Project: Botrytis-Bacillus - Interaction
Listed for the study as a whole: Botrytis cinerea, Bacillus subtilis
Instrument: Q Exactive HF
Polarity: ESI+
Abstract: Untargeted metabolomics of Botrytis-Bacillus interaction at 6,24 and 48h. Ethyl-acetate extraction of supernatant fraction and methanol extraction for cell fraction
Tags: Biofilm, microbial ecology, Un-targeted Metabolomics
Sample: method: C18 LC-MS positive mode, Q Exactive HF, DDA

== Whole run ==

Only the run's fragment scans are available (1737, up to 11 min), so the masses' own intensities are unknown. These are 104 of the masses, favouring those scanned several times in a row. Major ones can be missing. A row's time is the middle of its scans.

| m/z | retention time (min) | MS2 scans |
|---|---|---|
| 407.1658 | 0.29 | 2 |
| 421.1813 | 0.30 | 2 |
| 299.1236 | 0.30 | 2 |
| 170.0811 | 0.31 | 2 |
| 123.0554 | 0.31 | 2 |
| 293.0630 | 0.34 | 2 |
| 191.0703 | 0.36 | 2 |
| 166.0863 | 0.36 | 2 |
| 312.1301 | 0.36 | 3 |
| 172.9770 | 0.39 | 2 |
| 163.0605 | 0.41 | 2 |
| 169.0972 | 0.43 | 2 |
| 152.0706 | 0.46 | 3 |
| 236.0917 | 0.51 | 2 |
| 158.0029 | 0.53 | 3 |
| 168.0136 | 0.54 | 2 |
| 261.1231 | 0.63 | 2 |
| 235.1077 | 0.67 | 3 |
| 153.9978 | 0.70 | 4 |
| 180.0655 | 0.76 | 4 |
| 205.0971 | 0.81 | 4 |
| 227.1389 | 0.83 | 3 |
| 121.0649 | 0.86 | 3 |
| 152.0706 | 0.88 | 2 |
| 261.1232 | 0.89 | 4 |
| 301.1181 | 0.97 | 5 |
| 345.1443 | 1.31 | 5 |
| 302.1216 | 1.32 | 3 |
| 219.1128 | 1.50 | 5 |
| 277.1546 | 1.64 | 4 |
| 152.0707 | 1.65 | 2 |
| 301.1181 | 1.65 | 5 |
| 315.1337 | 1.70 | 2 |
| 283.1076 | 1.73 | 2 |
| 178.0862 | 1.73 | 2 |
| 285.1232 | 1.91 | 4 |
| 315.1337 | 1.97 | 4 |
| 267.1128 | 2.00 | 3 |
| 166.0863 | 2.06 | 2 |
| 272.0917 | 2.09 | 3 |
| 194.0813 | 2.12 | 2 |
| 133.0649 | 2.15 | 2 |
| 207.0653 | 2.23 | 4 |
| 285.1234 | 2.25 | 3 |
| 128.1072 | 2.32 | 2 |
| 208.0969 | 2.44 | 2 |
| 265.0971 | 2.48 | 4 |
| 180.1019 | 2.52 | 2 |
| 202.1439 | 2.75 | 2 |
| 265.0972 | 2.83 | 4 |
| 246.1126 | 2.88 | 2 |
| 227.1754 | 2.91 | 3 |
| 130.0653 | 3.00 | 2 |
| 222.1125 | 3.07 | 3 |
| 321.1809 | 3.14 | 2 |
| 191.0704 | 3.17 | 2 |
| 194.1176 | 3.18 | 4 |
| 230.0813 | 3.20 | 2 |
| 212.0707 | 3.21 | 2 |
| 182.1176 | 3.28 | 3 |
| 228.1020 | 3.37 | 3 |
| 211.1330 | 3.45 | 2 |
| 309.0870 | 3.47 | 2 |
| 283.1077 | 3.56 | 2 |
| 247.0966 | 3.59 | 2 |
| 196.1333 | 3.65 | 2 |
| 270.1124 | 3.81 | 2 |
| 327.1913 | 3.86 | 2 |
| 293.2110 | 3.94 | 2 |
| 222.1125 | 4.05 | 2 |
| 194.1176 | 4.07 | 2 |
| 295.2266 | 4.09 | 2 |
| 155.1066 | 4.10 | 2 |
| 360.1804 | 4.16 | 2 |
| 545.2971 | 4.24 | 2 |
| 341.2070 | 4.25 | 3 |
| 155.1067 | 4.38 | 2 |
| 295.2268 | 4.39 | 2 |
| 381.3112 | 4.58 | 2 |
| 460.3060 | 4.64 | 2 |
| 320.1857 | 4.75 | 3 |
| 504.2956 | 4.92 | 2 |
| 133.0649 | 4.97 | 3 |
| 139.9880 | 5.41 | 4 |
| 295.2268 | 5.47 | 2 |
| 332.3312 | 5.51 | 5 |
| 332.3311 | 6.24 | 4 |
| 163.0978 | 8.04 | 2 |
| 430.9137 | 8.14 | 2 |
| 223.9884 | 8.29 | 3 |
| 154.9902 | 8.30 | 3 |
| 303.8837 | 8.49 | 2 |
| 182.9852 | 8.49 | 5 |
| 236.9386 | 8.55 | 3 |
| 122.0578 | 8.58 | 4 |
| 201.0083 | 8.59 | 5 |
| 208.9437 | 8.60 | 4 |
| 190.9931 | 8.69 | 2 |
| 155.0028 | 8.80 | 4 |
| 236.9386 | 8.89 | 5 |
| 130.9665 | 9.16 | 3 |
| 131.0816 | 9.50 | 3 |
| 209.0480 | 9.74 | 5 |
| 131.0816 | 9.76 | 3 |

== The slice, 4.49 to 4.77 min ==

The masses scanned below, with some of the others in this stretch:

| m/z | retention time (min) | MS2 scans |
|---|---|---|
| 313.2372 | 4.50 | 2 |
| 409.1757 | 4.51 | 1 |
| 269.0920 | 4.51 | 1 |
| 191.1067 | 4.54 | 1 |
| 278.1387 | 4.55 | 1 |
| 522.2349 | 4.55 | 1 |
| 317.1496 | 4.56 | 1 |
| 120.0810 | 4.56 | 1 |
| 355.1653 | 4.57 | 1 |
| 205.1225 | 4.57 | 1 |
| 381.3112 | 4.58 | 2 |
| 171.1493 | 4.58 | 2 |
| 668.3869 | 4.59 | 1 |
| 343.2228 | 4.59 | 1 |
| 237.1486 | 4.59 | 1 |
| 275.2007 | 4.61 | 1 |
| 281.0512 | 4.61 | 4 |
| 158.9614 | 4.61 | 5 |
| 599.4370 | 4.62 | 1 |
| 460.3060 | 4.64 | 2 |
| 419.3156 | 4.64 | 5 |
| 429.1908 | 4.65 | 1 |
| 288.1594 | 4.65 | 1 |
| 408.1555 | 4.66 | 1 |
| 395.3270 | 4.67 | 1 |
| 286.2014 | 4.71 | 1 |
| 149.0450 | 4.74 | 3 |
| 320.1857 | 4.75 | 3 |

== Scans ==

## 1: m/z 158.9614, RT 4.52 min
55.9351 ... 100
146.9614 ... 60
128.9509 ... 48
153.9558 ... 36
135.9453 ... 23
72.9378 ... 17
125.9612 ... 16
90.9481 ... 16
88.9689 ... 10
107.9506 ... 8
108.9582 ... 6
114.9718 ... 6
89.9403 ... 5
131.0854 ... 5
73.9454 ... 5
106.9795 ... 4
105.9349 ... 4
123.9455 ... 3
Likely salt cluster ion. Confidence 0.80.

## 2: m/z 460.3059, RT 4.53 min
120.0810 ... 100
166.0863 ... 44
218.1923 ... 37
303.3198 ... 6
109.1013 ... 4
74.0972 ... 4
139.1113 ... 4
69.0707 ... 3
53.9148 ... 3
Ion C27H42NO5+, likely [M+H]+ of C27H41NO5; structure open. Confidence 0.84. Likely class: Carboxylic acids and derivatives.
Annotated peaks: 74.0972 C4H12N+ | 109.1013 C8H13+ | 120.0810 C8H10N+ | 166.0863 C9H12NO2+

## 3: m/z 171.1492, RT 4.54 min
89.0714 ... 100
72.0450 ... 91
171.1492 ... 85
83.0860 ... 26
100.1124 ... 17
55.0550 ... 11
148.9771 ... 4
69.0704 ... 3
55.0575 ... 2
Ion C9H19N2O+, likely [M+H]+ of C9H18N2O; structure open. Confidence 0.90.
Annotated peaks: 55.0550 C4H7+ loss of C5H12N2O | 72.0450 C3H6NO+ loss of C6H13N | 83.0860 C6H11+ loss of C3H8N2O | 89.0714 C3H9N2O+ loss of C6H10 | 100.1124 C6H14N+ loss of C3H5NO | 171.1492 C9H19N2O+ (precursor)
Structure candidates for C9H18N2O [M+H]+, most likely first: 0.28 3-Cyclohexyl-1,1-dimethylurea, CN(C)C(=O)NC1CCCCC1 | 0.72 something else

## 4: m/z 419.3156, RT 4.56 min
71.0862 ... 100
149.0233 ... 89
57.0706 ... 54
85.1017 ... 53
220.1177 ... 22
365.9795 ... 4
Ion C26H43O4+, likely [M+H]+ of C26H42O4; structure open. Confidence 0.97. Likely class: Benzene and substituted derivatives.
Annotated peaks: 57.0706 C4H9+ | 71.0862 C5H11+ | 85.1017 C6H13+ | 149.0233 C8H5O3+

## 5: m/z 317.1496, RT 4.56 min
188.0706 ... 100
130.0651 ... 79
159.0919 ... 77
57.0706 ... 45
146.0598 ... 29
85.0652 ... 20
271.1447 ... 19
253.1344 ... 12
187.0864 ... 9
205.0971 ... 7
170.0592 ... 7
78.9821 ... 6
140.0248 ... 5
Ion C17H21N2O4+, likely [M+H]+ of C17H20N2O4; structure open. Confidence 1.00.
Annotated peaks: 57.0706 C4H9+ | 85.0652 C5H9O+ | 130.0651 C9H8N+ loss of C8H13NO4 | 146.0598 C9H8NO+ loss of C8H13NO3 | 159.0919 C10H11N2+ loss of C7H10O4 | 187.0864 C11H11N2O+ loss of C6H10O3 | 188.0706 C11H10NO2+ loss of C6H11NO2 | 205.0971 C11H13N2O2+ loss of C6H8O2 | 253.1344 C16H17N2O+ loss of CH2O2 + H2O | 271.1447 C16H19N2O2+ loss of CH2O2
Structure candidates for C17H20N2O4 [M+H]+, most likely first: 0.18 CCC(C)C(=O)C(=O)NC(Cc1c[nH]c2ccccc12)C(=O)O | 0.09 CC(C)CC(=O)C(=O)NC(Cc1c[nH]c2ccccc12)C(=O)O (in silico) | 0.73 something else

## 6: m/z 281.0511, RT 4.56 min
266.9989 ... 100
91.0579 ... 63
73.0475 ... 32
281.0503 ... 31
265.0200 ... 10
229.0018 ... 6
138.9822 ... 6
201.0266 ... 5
Likely siloxane background ion. Confidence 0.95.

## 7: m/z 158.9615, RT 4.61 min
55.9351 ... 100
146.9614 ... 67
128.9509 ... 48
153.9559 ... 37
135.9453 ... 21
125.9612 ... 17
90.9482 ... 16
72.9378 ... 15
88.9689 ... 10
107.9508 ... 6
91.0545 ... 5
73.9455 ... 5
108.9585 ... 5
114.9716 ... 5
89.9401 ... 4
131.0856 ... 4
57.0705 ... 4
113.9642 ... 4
Likely salt cluster ion. Confidence 0.80.

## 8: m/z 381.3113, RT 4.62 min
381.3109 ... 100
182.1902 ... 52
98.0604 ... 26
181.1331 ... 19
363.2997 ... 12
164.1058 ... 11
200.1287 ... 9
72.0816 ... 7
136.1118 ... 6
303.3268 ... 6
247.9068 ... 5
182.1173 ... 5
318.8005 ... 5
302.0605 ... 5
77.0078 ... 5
Ion C22H41N2O3+, likely [M+H]+ of C22H40N2O3; structure open. Confidence 0.85.
Annotated peaks: 72.0816 C4H10N+ | 98.0604 C5H8NO+ | 136.1118 C9H14N+ | 181.1331 C10H17N2O+ | 182.1173 C10H16NO2+ loss of C12H25NO | 182.1902 C12H24N+ loss of C10H17NO3 | 200.1287 C10H18NO3+ loss of C12H23N | 381.3109 C22H41N2O3+ (precursor)
Structure candidates for C22H40N2O3 [M+H]+, most likely first: 0.29 CC1(C)CC2(CC(C)(C)N1O)OC1(CCCCCCCCCCC1)NC2=O | 0.04 CC1(C)CC2(CC(C)(CO)N1)OC1(CCCCCCCCCCC1)NC2=O (in silico) | 0.67 something else

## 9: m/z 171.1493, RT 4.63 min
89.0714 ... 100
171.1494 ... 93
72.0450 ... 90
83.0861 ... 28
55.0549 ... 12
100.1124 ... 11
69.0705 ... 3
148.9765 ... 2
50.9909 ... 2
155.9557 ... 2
Ion C9H19N2O+, likely [M+H]+ of C9H18N2O; structure open. Confidence 0.90.
Annotated peaks: 55.0549 C4H7+ loss of C5H12N2O | 72.0450 C3H6NO+ loss of C6H13N | 83.0861 C6H11+ loss of C3H8N2O | 89.0714 C3H9N2O+ loss of C6H10 | 100.1124 C6H14N+ loss of C3H5NO | 171.1494 C9H19N2O+ (precursor)
Structure candidates for C9H18N2O [M+H]+, most likely first: 0.28 3-Cyclohexyl-1,1-dimethylurea, CN(C)C(=O)NC1CCCCC1 | 0.72 something else

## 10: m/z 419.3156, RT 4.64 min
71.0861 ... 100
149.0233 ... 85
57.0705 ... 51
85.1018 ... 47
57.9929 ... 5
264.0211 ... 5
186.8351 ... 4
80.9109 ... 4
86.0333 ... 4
Ion C26H43O4+, likely [M+H]+ of C26H42O4; structure open. Confidence 0.97. Likely class: Benzene and substituted derivatives.
Annotated peaks: 57.0705 C4H9+ | 71.0861 C5H11+ | 85.1018 C6H13+ | 149.0233 C8H5O3+

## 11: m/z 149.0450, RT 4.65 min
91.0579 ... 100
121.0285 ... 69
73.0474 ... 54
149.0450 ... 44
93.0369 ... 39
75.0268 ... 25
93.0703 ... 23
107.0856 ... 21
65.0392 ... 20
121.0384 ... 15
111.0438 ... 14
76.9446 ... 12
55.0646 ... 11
Small ions: 111.0438 C6H7O2+.

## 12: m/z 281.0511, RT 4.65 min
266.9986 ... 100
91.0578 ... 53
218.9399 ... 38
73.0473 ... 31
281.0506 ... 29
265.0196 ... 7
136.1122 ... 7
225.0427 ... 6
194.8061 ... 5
Likely siloxane background ion. Confidence 0.95.

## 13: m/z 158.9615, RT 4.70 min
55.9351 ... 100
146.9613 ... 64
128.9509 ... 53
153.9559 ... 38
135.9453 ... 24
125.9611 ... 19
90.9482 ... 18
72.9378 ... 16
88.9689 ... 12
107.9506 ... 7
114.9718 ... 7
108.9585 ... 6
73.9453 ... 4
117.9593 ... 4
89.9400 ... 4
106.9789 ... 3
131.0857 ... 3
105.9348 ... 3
Likely salt cluster ion. Confidence 0.80.

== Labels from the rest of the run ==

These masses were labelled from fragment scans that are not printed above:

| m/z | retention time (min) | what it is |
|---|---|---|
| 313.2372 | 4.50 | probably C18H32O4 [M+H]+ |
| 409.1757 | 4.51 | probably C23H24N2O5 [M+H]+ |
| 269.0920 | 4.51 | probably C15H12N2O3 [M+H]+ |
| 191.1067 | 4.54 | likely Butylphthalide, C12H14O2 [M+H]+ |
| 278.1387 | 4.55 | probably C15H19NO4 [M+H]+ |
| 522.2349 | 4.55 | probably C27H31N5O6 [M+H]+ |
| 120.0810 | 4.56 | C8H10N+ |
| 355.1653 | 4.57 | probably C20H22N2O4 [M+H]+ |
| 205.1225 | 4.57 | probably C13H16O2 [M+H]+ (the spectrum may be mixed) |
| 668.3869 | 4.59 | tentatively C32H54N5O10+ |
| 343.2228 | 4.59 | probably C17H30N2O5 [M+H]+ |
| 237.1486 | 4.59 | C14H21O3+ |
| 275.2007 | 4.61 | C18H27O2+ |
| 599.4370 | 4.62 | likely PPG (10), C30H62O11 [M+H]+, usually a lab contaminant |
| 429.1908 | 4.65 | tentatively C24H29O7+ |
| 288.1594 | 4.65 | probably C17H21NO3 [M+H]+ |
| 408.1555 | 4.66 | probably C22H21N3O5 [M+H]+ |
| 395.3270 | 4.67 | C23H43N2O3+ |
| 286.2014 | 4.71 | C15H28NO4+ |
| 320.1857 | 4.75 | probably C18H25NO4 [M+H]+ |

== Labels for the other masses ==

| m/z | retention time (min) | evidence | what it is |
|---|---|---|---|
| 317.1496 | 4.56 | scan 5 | probably C17H20N2O4 [M+H]+ |
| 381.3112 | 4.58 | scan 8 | probably C22H40N2O3 [M+H]+ |
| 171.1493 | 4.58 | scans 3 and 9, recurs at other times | probably C9H18N2O [M+H]+ (perhaps background, or a peak's tail) |
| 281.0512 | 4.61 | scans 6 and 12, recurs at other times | probably a siloxane background ion (perhaps background, or a peak's tail) |
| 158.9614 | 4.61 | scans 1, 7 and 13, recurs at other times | probably a salt cluster ion (perhaps background, or a peak's tail) |
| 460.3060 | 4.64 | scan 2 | probably C27H41NO5 [M+H]+ |
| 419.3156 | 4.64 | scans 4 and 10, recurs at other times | probably C26H42O4 [M+H]+ (perhaps background, or a peak's tail) |
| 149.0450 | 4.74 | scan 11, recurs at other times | unlabelled (perhaps background, or a peak's tail) |